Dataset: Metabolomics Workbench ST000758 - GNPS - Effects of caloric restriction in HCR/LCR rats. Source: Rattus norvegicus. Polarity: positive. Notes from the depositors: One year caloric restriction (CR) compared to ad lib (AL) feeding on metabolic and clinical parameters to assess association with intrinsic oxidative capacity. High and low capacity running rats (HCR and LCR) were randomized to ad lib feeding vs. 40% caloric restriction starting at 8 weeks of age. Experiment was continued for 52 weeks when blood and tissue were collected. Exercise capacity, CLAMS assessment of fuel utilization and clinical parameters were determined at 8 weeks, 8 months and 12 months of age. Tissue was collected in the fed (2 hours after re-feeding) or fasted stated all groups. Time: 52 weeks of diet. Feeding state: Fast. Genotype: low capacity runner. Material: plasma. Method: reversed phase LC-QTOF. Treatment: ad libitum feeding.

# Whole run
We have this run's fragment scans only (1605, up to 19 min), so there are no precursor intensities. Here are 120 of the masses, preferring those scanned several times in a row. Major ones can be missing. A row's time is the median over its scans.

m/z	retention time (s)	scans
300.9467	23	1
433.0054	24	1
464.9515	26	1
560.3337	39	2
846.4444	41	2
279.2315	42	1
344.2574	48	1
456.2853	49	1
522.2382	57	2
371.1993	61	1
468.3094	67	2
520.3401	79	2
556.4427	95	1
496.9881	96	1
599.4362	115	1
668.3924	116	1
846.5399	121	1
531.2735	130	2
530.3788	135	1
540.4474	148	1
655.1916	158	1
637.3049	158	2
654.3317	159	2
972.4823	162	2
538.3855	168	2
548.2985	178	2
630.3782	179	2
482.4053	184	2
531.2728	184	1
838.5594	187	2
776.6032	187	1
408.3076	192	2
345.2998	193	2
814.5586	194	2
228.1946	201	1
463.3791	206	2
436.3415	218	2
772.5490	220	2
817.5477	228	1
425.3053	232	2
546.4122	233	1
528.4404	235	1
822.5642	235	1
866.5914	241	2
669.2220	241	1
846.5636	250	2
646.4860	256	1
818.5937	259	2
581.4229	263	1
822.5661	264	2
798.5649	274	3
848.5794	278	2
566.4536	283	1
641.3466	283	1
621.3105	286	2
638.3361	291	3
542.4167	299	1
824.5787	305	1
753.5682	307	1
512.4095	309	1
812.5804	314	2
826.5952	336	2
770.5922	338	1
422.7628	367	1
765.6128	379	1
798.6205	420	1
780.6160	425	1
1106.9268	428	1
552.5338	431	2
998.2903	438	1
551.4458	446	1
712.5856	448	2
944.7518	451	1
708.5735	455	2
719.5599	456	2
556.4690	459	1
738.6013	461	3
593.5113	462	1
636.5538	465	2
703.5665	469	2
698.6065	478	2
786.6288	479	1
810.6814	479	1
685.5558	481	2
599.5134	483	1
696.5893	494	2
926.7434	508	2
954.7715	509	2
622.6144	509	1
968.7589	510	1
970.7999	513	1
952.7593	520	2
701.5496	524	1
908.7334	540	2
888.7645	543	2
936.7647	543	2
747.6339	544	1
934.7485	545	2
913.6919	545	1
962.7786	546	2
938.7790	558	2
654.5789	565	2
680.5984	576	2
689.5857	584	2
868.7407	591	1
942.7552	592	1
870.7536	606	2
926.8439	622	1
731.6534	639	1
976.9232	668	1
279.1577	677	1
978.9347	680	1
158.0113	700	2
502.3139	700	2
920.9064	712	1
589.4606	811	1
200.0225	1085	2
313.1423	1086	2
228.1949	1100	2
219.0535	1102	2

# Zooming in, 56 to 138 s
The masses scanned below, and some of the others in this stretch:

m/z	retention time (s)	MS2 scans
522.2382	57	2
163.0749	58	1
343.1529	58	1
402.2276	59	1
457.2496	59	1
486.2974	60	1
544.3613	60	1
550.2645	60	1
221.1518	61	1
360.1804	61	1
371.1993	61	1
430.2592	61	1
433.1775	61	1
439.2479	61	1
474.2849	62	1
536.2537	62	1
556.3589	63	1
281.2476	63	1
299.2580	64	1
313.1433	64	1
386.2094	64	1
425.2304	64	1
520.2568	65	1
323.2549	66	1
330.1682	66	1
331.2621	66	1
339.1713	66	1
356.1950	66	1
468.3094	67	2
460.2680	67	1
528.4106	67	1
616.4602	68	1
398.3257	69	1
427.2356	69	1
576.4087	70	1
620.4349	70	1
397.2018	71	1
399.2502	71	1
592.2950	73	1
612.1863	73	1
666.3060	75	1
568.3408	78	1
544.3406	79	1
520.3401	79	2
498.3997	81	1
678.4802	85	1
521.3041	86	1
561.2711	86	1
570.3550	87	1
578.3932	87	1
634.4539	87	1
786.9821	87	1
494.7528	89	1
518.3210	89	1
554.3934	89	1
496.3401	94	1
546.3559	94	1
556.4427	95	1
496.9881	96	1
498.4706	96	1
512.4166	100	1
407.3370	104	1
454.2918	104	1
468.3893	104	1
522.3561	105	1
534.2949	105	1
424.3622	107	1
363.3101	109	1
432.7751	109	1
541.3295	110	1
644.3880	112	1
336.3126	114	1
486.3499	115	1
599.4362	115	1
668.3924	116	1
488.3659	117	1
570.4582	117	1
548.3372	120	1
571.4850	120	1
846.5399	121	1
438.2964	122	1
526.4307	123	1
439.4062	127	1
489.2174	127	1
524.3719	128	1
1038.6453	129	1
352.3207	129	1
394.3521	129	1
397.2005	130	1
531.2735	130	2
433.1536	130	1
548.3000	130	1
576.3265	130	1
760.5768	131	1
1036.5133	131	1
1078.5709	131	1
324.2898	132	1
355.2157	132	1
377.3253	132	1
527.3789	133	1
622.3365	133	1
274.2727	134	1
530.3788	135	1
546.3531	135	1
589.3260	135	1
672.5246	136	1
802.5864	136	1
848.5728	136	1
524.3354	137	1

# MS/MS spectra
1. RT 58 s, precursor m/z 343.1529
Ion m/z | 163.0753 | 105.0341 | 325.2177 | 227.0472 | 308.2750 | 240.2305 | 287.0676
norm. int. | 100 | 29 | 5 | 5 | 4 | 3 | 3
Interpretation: Tentatively Di(propylene glycol) dibenzoate, CC(COCC(C)OC(=O)c1ccccc1)OC(=O)c1ccccc1 (C20H22O5, [M+H]+). Confidence 0.56. Likely class: Benzene and substituted derivatives. This scan alone may not settle the call.
Peaks: m/z 105.0341 C7H5O+ | m/z 163.0753 C10H11O2+
Ranked candidates for C20H22O5 [M+H]+: Di(propylene glycol) dibenzoate, CC(COCC(C)OC(=O)c1ccccc1)OC(=O)c1ccccc1 (56%) | 2-(2-benzoyloxypropoxy)propyl benzoate, CC(COC(=O)c1ccccc1)OCC(C)OC(=O)c1ccccc1 (10%) | 3-(3-benzoyloxypropoxy)propyl benzoate, O=C(OCCCOCCCOC(=O)c1ccccc1)c1ccccc1 (9%) | 2-(1-benzoyloxypropan-2-yloxy)propyl benzoate, CC(COC(=O)c1ccccc1)OC(C)COC(=O)c1ccccc1 (8%) | other (17%)

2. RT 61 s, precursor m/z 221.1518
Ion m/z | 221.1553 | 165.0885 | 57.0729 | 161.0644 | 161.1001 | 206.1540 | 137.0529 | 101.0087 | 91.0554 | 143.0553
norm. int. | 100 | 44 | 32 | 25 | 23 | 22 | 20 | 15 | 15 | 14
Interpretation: Ion formula probably C14H21O2+. This scan alone may not settle the call. Much of the strong signal is not assigned to this ion.

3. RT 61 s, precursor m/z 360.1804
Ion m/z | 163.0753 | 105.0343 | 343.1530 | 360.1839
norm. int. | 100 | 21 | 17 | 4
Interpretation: Comes out with scan 1, and the two masses fit one molecule, C20H22O5, as [M+H]+ there and [M+NH4]+ here. [M+NH4]+ of C20H22O5; a weak lead is Di(propylene glycol) dibenzoate, CC(COCC(C)OC(=O)c1ccccc1)OC(=O)c1ccccc1 or something close to it. Confidence 0.58.
Peaks: m/z 105.0343 C7H5O+ | m/z 163.0753 C10H11O2+ | m/z 343.1530 C20H23O5+ (NH3 lost) | m/z 360.1839 C20H26NO5+ (precursor)
Ranked candidates for C20H22O5 [M+NH4]+: Di(propylene glycol) dibenzoate, CC(COCC(C)OC(=O)c1ccccc1)OC(=O)c1ccccc1 (40%) | 3-(3-benzoyloxypropoxy)propyl benzoate, O=C(OCCCOCCCOC(=O)c1ccccc1)c1ccccc1 (8%) | 2-(2-benzoyloxypropoxy)propyl benzoate, CC(COC(=O)c1ccccc1)OCC(C)OC(=O)c1ccccc1 (4%) | 2-(1-benzoyloxypropan-2-yloxy)propyl benzoate, CC(COC(=O)c1ccccc1)OC(C)COC(=O)c1ccccc1 (3%) | other (45%)

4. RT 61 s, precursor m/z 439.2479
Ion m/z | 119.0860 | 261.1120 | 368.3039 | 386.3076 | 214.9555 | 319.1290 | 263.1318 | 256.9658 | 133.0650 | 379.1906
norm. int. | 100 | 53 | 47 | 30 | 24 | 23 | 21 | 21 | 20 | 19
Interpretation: Small ions: 119.0860 C9H11+.

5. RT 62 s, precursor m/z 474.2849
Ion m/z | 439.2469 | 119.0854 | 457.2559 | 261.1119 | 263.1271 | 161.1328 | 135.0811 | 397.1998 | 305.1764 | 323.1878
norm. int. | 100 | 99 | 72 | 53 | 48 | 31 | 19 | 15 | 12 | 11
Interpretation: Losses from the precursor: H2O + NH3 to 439.2469. Ranked ion formulas (unconfirmed): C27H40NO6+ 0.81. Top candidate: [M+NH4]+ of C27H36O6. Under C27H40NO6+: assigned product ions: 457.2559 C27H37O6+, 439.2469 C27H35O5+, 397.1998 C24H29O5+, 305.1764 C18H25O4+, 263.1271 C15H19O4+, 261.1119 C15H17O4+, 161.1328 C12H17+, 135.0811 C9H11O+, 119.0854 C9H11+.

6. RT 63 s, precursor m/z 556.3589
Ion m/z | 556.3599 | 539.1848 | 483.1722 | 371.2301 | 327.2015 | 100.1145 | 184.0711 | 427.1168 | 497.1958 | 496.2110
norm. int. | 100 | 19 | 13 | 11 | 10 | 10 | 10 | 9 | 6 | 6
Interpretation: No confident match or formula.

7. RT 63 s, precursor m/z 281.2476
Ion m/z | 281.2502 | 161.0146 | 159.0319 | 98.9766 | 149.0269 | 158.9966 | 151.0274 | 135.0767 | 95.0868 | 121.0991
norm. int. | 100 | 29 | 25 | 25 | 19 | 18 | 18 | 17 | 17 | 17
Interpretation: Not annotated.

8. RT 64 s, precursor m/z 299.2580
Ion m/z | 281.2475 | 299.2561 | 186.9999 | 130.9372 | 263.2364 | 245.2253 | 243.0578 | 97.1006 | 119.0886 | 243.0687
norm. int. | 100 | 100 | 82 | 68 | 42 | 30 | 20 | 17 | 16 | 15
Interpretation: Ion formula probably C18H35O3+. This scan alone may not settle the call.

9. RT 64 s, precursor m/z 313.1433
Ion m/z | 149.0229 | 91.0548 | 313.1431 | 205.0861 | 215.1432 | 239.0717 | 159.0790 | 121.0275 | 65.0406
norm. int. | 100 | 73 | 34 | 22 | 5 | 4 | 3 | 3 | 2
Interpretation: Composition C19H21O4+; not identified further. Confidence 1.00. Likely class: Benzene and substituted derivatives.
Peaks: m/z 91.0548 C7H7+ | m/z 149.0229 C8H5O3+ | m/z 205.0861 C12H13O3+ | m/z 215.1432 C15H19O+ (C4H2O3 lost) | m/z 239.0717 C15H11O3+ (C4H10O lost) | m/z 313.1431 C19H21O4+ (precursor)

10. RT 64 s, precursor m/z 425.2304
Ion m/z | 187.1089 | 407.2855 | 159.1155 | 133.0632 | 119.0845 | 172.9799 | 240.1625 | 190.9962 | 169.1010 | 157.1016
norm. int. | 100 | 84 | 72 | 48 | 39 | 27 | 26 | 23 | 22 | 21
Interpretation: Small ions: 169.1010 C13H13+, 157.1016 C12H13+.

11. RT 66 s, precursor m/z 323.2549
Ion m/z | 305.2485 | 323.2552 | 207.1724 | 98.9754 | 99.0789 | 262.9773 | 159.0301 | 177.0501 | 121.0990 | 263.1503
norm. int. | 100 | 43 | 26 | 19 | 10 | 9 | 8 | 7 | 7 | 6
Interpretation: Ion formula probably C18H36NaO3+.

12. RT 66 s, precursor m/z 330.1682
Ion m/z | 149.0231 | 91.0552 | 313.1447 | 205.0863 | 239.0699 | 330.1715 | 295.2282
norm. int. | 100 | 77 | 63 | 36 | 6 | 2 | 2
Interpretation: Benzyl butyl phthalate, CCCCOC(=O)c1ccccc1C(=O)OCc1ccccc1 or a close isomer (C19H20O4, [M+NH4]+). Confidence 0.99. Likely class: Benzene and substituted derivatives.
Peaks: m/z 91.0552 C7H7+ | m/z 149.0231 C8H5O3+ | m/z 205.0863 C12H13O3+ | m/z 313.1447 C19H21O4+ (NH3 lost) | m/z 330.1715 C19H24NO4+ (precursor)

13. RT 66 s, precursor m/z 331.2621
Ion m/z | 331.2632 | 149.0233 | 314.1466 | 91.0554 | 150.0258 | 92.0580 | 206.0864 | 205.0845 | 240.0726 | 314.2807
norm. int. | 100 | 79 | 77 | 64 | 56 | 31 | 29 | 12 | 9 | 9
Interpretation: Small ions: 91.0554 C7H7+. Often a marker: 91.0554 (benzyl or tropylium); isomers are possible.

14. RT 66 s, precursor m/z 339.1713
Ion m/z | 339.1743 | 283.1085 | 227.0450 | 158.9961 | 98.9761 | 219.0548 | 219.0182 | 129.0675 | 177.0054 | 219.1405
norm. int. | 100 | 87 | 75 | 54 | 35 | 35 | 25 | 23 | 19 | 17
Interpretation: Losses from the precursor: C4H8 to 283.1085.

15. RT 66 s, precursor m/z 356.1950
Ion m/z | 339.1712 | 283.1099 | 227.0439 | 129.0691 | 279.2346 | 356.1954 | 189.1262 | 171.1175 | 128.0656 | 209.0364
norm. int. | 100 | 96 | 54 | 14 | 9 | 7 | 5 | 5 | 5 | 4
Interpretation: Ranked ion formulas (unconfirmed): C20H26N3O3+ 0.68. Top candidate: [M+H]+ of C20H25N3O3. Under C20H26N3O3+: fragments: 339.1712 C20H23N2O3+, 283.1099 C16H15N2O3+, 227.0439 C12H7N2O3+, 171.1175 C13H15+, 129.0691 C10H9+.

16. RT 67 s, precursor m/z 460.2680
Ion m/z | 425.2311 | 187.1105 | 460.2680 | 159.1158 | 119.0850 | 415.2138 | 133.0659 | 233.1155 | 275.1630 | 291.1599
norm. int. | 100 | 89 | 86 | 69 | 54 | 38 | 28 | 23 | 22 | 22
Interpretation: C26H38NO6+; most likely C26H34O6 as [M+NH4]+. No structure assigned. Confidence 0.91.
Peaks: m/z 119.0850 C9H11+ | m/z 133.0659 C9H9O+ | m/z 159.1158 C12H15+ | m/z 275.1630 C17H23O3+ | m/z 291.1599 C17H23O4+ | m/z 415.2138 C24H31O6+ (C2H7N lost) | m/z 425.2311 C26H33O5+ (H2O + NH3 lost) | m/z 460.2680 C26H38NO6+ (precursor)

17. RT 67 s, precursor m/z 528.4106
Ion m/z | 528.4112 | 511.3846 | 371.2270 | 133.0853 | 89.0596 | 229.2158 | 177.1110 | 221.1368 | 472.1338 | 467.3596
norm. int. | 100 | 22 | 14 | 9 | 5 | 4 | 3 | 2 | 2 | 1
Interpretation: [M+NH4]+ of C26H54O9; a weak lead is CCCCCCCCCCOCCOCCOCCOCCOCCOCCOCCOCCO or something close to it. Confidence 0.54. Likely class: Organooxygen compounds.
Peaks: m/z 89.0596 C4H9O2+ | m/z 133.0853 C6H13O3+ | m/z 177.1110 C8H17O4+ | m/z 229.2158 C14H29O2+ | m/z 371.2270 C16H35O9+ | m/z 467.3596 C24H51O8+ (C2H7NO lost) | m/z 511.3846 C26H55O9+ (NH3 lost) | m/z 528.4112 C26H58NO9+ (precursor)

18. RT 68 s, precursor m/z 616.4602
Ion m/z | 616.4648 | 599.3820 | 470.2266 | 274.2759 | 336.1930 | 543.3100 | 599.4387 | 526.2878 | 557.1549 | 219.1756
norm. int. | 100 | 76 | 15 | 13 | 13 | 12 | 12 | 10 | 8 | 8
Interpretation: Ion formula probably C30H66NO11+. This scan alone may not settle the call.

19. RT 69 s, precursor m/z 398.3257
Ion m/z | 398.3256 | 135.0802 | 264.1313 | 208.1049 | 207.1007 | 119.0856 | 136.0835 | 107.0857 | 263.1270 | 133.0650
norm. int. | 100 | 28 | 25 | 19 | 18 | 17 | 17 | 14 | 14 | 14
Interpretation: Ion formula probably C23H44NO4+. Confidence 0.57.
Peaks: m/z 107.0857 C8H11+ | m/z 119.0856 C9H11+ | m/z 133.0650 C9H9O+ | m/z 135.0802 C9H11O+ | m/z 207.1007 C12H15O3+ | m/z 398.3256 C23H44NO4+ (precursor)

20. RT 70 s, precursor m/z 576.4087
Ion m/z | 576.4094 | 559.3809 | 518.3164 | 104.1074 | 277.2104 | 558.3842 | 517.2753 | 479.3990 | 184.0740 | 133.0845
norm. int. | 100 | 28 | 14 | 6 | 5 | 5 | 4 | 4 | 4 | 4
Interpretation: Composition C30H58NO9+; not identified further. Confidence 0.97. Likely class: Benzene and substituted derivatives.
Peaks: m/z 479.3990 C29H53NO4+• | m/z 559.3809 C30H55O9+ (NH3 lost) | m/z 576.4094 C30H58NO9+ (precursor)

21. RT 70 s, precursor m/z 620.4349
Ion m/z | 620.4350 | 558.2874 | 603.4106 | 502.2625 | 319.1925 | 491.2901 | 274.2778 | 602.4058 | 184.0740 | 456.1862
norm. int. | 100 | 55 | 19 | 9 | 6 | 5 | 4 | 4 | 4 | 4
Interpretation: Ion formula probably C32H62NO10+.

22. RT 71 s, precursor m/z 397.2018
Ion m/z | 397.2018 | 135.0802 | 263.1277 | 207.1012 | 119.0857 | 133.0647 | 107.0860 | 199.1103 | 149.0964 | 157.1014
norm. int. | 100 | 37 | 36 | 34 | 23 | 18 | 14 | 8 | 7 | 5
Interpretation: Ion formula probably C24H29O5+. Confidence 0.58.
Peaks: m/z 107.0860 C8H11+ | m/z 119.0857 C9H11+ | m/z 133.0647 C9H9O+ | m/z 135.0802 C9H11O+ | m/z 149.0964 C10H13O+ | m/z 157.1014 C12H13+ | m/z 207.1012 C12H15O3+ | m/z 263.1277 C15H19O4+ | m/z 397.2018 C24H29O5+ (precursor)
Ranked candidates for C24H30O6 [M+H-H2O]+: Dimethyldibenzylidene sorbitol, Cc1ccc(C2OC3COC(c4ccc(C)c(C)c4)OC3C(C(O)CO)O2)cc1C (10%) | Cc1cc(C)cc(C2OC3COC(c4cc(C)cc(C)c4)OC3C(C(O)CO)O2)c1 (3%) | other (87%)

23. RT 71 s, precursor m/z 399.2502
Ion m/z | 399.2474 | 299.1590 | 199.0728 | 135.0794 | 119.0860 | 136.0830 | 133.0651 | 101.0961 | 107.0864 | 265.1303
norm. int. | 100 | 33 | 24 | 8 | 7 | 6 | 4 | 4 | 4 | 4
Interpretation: Small ions: 119.0860 C9H11+, 107.0864 C8H11+.

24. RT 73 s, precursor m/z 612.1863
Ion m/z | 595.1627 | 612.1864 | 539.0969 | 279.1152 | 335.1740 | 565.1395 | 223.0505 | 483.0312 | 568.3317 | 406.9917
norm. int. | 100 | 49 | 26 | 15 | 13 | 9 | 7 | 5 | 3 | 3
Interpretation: Losses from the precursor: NH3 to 595.1627. Ranked ion formulas (unconfirmed): C22H34N3O17+ 0.53. Under C22H34N3O17+: fragment formulas: 595.1627 C22H31N2O17+, 539.0969 C18H23N2O17+, 335.1740 C21H23N2O2+, 223.0505 C13H7N2O2+.

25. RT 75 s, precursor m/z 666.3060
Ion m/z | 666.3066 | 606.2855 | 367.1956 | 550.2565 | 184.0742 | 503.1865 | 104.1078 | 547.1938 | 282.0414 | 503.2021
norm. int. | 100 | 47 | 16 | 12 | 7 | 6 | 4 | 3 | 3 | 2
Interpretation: Losses from the precursor: C2H4O2 to 606.2855. Small ions: 104.1078 C5H14NO+.

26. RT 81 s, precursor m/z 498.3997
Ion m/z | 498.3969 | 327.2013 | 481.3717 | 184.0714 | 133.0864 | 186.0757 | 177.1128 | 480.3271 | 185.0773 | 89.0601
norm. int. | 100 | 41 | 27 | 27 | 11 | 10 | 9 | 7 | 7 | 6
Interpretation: Losses from the precursor: NH3 to 481.3717. Small ions: 89.0601 C4H9O2+. Often a marker: 89.0601 (polyethylene glycol unit); isomers are possible.

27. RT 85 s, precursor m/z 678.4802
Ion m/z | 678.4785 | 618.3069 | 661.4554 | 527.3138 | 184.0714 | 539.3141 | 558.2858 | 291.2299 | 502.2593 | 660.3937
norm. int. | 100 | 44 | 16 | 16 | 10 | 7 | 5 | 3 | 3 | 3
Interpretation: Composition C35H68NO11+; not identified further. This scan alone may not settle the call.

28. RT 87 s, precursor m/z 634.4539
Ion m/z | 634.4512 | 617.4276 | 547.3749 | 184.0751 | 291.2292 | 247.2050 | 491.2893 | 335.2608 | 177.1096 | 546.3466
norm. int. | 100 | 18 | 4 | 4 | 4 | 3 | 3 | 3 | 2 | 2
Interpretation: Composition C33H64NO10+; not identified further. Confidence 1.00. Likely class: Phenol ethers.
Peaks: m/z 184.0751 C12H10NO+ | m/z 247.2050 C17H27O+ | m/z 617.4276 C33H61O10+ (NH3 lost) | m/z 634.4512 C33H64NO10+ (precursor)

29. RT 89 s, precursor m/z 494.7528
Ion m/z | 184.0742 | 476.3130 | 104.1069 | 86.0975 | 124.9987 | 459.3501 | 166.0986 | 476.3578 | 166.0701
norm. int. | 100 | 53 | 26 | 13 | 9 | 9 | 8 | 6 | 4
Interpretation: Small ions: 104.1069 C5H14NO+, 86.0975 C5H12N+. Often a marker: 104.1069 (choline); isomers are possible.

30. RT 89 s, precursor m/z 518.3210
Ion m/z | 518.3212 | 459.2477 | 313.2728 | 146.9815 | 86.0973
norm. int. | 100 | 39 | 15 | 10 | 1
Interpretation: Tentatively the lipid LPC 16:0 (C24H50NO7P, [M+Na]+). Confidence 0.64.
Peaks: m/z 146.9815 C2H5NaO4P+ | m/z 313.2728 C19H37O3+ | m/z 459.2477 C21H41NaO7P+ (C3H9N lost) | m/z 518.3212 C24H50NNaO7P+ (precursor)

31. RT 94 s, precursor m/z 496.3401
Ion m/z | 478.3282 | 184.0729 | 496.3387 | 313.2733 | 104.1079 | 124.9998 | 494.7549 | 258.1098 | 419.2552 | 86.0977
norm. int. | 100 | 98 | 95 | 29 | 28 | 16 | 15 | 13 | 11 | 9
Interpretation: Elutes with scan 30, and the two masses fit one molecule, C24H50NO7P, as [M+Na]+ there and [M+H]+ here. Lipid: LPC 16:0 (C24H50NO7P, [M+H]+).
Peaks: m/z 104.1079 C5H14NO+ | m/z 124.9998 C2H6O4P+ | m/z 184.0729 C5H15NO4P+ | m/z 258.1098 C8H21NO6P+ | m/z 313.2733 C19H37O3+ | m/z 419.2552 C21H40O6P+ | m/z 478.3282 C24H49NO6P+ (H2O lost) | m/z 496.3387 C24H51NO7P+ (precursor)

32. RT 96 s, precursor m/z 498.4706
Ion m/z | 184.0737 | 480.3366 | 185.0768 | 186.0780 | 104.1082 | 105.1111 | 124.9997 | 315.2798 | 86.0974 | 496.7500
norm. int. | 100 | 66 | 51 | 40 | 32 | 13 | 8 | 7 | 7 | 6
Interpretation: Small ions: 104.1082 C5H14NO+, 86.0974 C5H12N+. Often a marker: 104.1082 (choline); isomers are possible.

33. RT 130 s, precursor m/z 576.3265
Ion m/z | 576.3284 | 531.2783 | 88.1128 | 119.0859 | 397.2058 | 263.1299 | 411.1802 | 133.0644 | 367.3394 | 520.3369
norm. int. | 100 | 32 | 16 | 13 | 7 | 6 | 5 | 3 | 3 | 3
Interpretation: Small ions: 119.0859 C9H11+, 88.1128 C5H14N+.

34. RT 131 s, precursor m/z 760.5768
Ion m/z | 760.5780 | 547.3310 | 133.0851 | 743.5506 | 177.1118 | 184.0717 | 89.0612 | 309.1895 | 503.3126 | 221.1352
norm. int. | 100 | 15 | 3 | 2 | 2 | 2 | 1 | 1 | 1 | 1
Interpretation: [M+NH4]+ of C38H78O13; a weak lead is CCCCCCCCCCCCCCOCCOCCOCCOCCOCCOCCOCCOCCOCCOCCOCCOCCO or something close to it. Confidence 0.54.
Peaks: m/z 133.0851 C6H13O3+ | m/z 177.1118 C8H17O4+ | m/z 309.1895 C14H29O7+ | m/z 547.3310 C24H51O13+ | m/z 743.5506 C38H79O13+ (NH3 lost) | m/z 760.5780 C38H82NO13+ (precursor)

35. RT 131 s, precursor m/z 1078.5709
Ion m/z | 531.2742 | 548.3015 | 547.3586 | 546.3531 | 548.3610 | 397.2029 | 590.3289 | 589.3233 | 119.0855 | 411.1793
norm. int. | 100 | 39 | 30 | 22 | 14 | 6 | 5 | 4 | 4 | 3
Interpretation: Ion formula probably C66H80NO12+. This ion alone may not settle the call. Much of the strong signal is not assigned to this ion.

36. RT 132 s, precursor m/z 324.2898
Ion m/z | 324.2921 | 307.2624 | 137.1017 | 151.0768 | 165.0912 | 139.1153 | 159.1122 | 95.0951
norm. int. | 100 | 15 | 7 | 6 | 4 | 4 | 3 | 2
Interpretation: Composition C20H38NO2+; not identified further.

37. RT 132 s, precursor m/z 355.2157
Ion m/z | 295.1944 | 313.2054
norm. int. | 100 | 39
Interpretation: Losses from the precursor: C2H2O to 313.2054, C2H4O2 to 295.1944. Ranked ion formulas (unconfirmed): C17H31N4O2S+ 0.25.

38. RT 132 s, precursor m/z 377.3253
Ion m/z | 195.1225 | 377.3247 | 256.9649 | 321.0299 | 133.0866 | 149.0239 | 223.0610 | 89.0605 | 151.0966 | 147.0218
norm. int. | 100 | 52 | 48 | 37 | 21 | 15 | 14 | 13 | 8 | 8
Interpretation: C21H45O5+; most likely C21H44O5 as [M+H]+. No structure assigned. Confidence 0.82. Likely class: Organooxygen compounds.
Peaks: m/z 151.0966 C6H15O4+ | m/z 195.1225 C8H19O5+ | m/z 377.3247 C21H45O5+ (precursor)
Ranked candidates for C21H44O5 [M+H]+: 2-[2-[2-(2-tridecoxyethoxy)ethoxy]ethoxy]ethanol, CCCCCCCCCCCCCOCCOCCOCCOCCO (27%) | other (73%)

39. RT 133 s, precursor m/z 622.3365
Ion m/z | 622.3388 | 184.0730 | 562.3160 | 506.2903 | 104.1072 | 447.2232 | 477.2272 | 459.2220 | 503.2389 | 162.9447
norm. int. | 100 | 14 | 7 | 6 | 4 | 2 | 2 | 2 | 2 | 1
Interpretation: Losses from the precursor: C2H4O2 to 562.3160. Small ions: 104.1072 C5H14NO+. Often a marker: 104.1072 (choline); isomers are possible.

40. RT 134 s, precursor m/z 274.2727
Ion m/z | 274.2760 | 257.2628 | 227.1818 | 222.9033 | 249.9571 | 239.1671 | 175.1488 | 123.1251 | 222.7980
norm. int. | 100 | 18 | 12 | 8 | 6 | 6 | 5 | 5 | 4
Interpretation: Ion formula probably C16H36NO2+. This scan alone may not settle the call.

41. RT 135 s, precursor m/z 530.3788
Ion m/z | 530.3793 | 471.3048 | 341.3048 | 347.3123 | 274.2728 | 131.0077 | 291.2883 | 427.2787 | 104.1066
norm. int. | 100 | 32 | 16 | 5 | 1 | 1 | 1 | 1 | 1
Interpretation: Losses from the precursor: C3H9N to 471.3048. Ranked ion formulas (unconfirmed): C27H52N3O7+ 0.22.

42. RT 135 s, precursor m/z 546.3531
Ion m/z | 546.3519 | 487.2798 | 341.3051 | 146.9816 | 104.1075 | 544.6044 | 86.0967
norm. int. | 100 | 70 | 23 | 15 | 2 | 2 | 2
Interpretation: Probably LPC 18:0, C26H54NO7P, as [M+Na]+. Confidence 0.74.
Peaks: m/z 146.9816 C2H5NaO4P+ | m/z 341.3051 C21H41O3+ | m/z 487.2798 C23H45NaO7P+ (C3H9N lost) | m/z 546.3519 C26H54NNaO7P+ (precursor)

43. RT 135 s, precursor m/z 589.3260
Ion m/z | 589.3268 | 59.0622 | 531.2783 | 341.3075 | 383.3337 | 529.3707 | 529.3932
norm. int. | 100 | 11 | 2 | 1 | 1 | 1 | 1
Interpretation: Ion formula probably C35H45N2O6+. This ion alone may not settle the call.

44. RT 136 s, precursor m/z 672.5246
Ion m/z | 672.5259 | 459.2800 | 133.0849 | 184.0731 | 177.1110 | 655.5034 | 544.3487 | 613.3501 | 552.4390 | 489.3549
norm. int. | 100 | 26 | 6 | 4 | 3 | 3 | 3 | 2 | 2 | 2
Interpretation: C34H74NO11+; most likely C34H70O11 as [M+NH4]+. No structure assigned. Confidence 0.84. Likely class: Organooxygen compounds.
Peaks: m/z 459.2800 C20H43O11+ | m/z 655.5034 C34H71O11+ (NH3 lost) | m/z 672.5259 C34H74NO11+ (precursor)
Ranked candidates for C34H70O11 [M+NH4]+: CCCCCCCCCCCCCCOCCOCCOCCOCCOCCOCCOCCOCCOCCOCCO (35%) | CCCCCCCCCCCCC(C)OCCOCCOCCOCCOCCOCCOCCOCCOCCOCCO (in silico) (5%) | other (60%)

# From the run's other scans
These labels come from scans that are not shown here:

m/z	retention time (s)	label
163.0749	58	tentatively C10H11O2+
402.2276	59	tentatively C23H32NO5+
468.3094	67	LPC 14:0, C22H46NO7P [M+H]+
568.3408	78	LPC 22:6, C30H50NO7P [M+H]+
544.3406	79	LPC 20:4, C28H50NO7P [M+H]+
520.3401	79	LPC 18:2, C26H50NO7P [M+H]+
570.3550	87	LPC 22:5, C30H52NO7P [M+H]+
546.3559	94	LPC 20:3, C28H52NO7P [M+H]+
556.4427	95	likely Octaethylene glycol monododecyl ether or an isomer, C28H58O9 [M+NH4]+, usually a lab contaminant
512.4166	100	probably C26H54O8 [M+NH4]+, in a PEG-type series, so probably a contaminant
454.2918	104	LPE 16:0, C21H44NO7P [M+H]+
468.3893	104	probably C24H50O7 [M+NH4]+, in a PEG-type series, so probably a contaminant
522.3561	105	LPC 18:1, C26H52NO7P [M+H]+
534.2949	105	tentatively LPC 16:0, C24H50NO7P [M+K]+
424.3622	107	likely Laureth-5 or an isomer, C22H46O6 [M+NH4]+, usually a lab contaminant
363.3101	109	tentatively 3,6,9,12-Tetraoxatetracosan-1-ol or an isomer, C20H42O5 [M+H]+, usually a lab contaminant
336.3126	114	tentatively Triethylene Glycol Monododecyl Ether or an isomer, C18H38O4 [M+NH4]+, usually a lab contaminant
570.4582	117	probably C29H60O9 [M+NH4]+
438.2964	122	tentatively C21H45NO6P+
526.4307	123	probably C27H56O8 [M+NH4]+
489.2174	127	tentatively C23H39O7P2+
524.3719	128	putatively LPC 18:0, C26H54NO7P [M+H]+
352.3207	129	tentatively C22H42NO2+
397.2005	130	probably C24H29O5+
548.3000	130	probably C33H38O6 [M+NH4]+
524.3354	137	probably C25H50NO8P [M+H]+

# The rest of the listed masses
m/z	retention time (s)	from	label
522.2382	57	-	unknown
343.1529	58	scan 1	tentatively Di(propylene glycol) dibenzoate, C20H22O5 [M+H]+, usually a lab contaminant
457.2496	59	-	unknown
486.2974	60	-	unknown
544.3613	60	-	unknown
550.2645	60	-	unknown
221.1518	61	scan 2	tentatively C14H21O2+ (the spectrum may be mixed)
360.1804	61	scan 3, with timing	probably [M+NH4]+ of the molecule that gives 343.1529 (tentatively Di(propylene glycol) dibenzoate), usually a lab contaminant
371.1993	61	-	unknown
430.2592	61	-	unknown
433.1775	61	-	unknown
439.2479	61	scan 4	unknown
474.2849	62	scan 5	unknown
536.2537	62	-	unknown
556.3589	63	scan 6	unknown
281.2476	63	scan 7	unknown
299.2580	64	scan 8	tentatively C18H35O3+
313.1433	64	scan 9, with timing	probably [M+H]+ of the molecule that gives 330.1682 (Benzyl butyl phthalate or an isomer), usually a lab contaminant
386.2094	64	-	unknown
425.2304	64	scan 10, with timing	probably [M+H-H2O]+ of the molecule that gives 460.2680 (C26H34O6)
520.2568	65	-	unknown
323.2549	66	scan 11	tentatively C18H36NaO3+
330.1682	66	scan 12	Benzyl butyl phthalate or an isomer, C19H20O4 [M+NH4]+, usually a lab contaminant
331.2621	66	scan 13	unknown
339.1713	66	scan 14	unknown
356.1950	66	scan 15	unknown
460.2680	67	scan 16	probably C26H34O6 [M+NH4]+
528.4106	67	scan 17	tentatively CCCCCCCCCCOCCOCCOCCOCCOCCOCCOCCOCCO or an isomer, C26H54O9 [M+NH4]+, usually a lab contaminant
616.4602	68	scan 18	tentatively C30H66NO11+
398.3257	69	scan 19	tentatively C23H44NO4+
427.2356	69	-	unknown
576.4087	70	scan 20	C30H58NO9+
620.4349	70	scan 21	tentatively C32H62NO10+
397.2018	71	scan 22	tentatively C24H29O5+
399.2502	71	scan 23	unknown
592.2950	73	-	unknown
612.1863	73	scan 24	unknown
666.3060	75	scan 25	unknown
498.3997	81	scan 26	unknown
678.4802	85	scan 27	probably C35H68NO11+
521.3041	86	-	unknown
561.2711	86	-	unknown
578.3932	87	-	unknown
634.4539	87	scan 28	C33H64NO10+
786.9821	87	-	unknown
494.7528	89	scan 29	unknown
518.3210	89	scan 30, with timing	probably [M+Na]+ of the molecule that gives 496.3401 (LPC 16:0)
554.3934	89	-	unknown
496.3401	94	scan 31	LPC 16:0, C24H50NO7P [M+H]+
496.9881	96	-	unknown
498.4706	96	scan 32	unknown
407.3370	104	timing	probably [M+H]+ of the molecule that gives 424.3622 (likely Laureth-5 or an isomer), usually a lab contaminant
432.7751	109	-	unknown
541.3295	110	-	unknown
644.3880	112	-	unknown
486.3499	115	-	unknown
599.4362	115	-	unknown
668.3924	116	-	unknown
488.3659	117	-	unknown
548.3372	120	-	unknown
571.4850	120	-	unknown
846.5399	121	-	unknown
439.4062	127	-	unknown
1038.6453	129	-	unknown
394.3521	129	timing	probably [M+NH4]+ of the molecule that gives 377.3253 (C21H44O5)
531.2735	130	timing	probably [M+H]+ of the molecule that gives 548.3000 (C33H38O6)
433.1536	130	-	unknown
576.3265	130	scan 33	unknown
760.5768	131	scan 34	tentatively CCCCCCCCCCCCCCOCCOCCOCCOCCOCCOCCOCCOCCOCCOCCOCCOCCO or an isomer, C38H78O13 [M+NH4]+, usually a lab contaminant
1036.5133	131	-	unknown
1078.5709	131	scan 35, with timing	probably [2M+NH4]+ of the molecule that gives 548.3000 (C33H38O6)
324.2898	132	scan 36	probably C20H38NO2+
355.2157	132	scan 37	unknown
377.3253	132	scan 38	probably C21H44O5 [M+H]+
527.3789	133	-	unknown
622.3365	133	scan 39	unknown
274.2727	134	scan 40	tentatively C16H36NO2+
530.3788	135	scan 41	unknown
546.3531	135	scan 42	likely LPC 18:0, C26H54NO7P [M+Na]+
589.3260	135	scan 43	tentatively C35H45N2O6+
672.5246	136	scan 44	probably C34H70O11 [M+NH4]+
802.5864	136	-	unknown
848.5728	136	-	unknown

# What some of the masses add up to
- At 58 s, 2 masses probably come from one molecule, tentatively Di(propylene glycol) dibenzoate (C20H22O5), usually a lab contaminant: 343.1529 [M+H]+ and 360.1804 [M+NH4]+.
- At 66 s, 2 masses probably come from one molecule, Benzyl butyl phthalate or an isomer (C19H20O4), usually a lab contaminant: 330.1682 [M+NH4]+ and 313.1433 [M+H]+.
- At 67 s, 2 masses probably come from one molecule, C26H34O6: 460.2680 [M+NH4]+ and 425.2304 [M+H-H2O]+.
- At 94 s, 2 masses probably come from one molecule, LPC 16:0 (C24H50NO7P): 496.3401 [M+H]+ and 518.3210 [M+Na]+.
- At 107 s, 2 masses probably come from one molecule, likely Laureth-5 or an isomer (C22H46O6), usually a lab contaminant: 424.3622 [M+NH4]+ and 407.3370 [M+H]+.
- At 130 s, 3 masses probably come from one molecule, C33H38O6: 548.3000 [M+NH4]+, 531.2735 [M+H]+ and 1078.5709 [2M+NH4]+.
- At 132 s, 2 masses probably come from one molecule, C21H44O5: 377.3253 [M+H]+ and 394.3521 [M+NH4]+.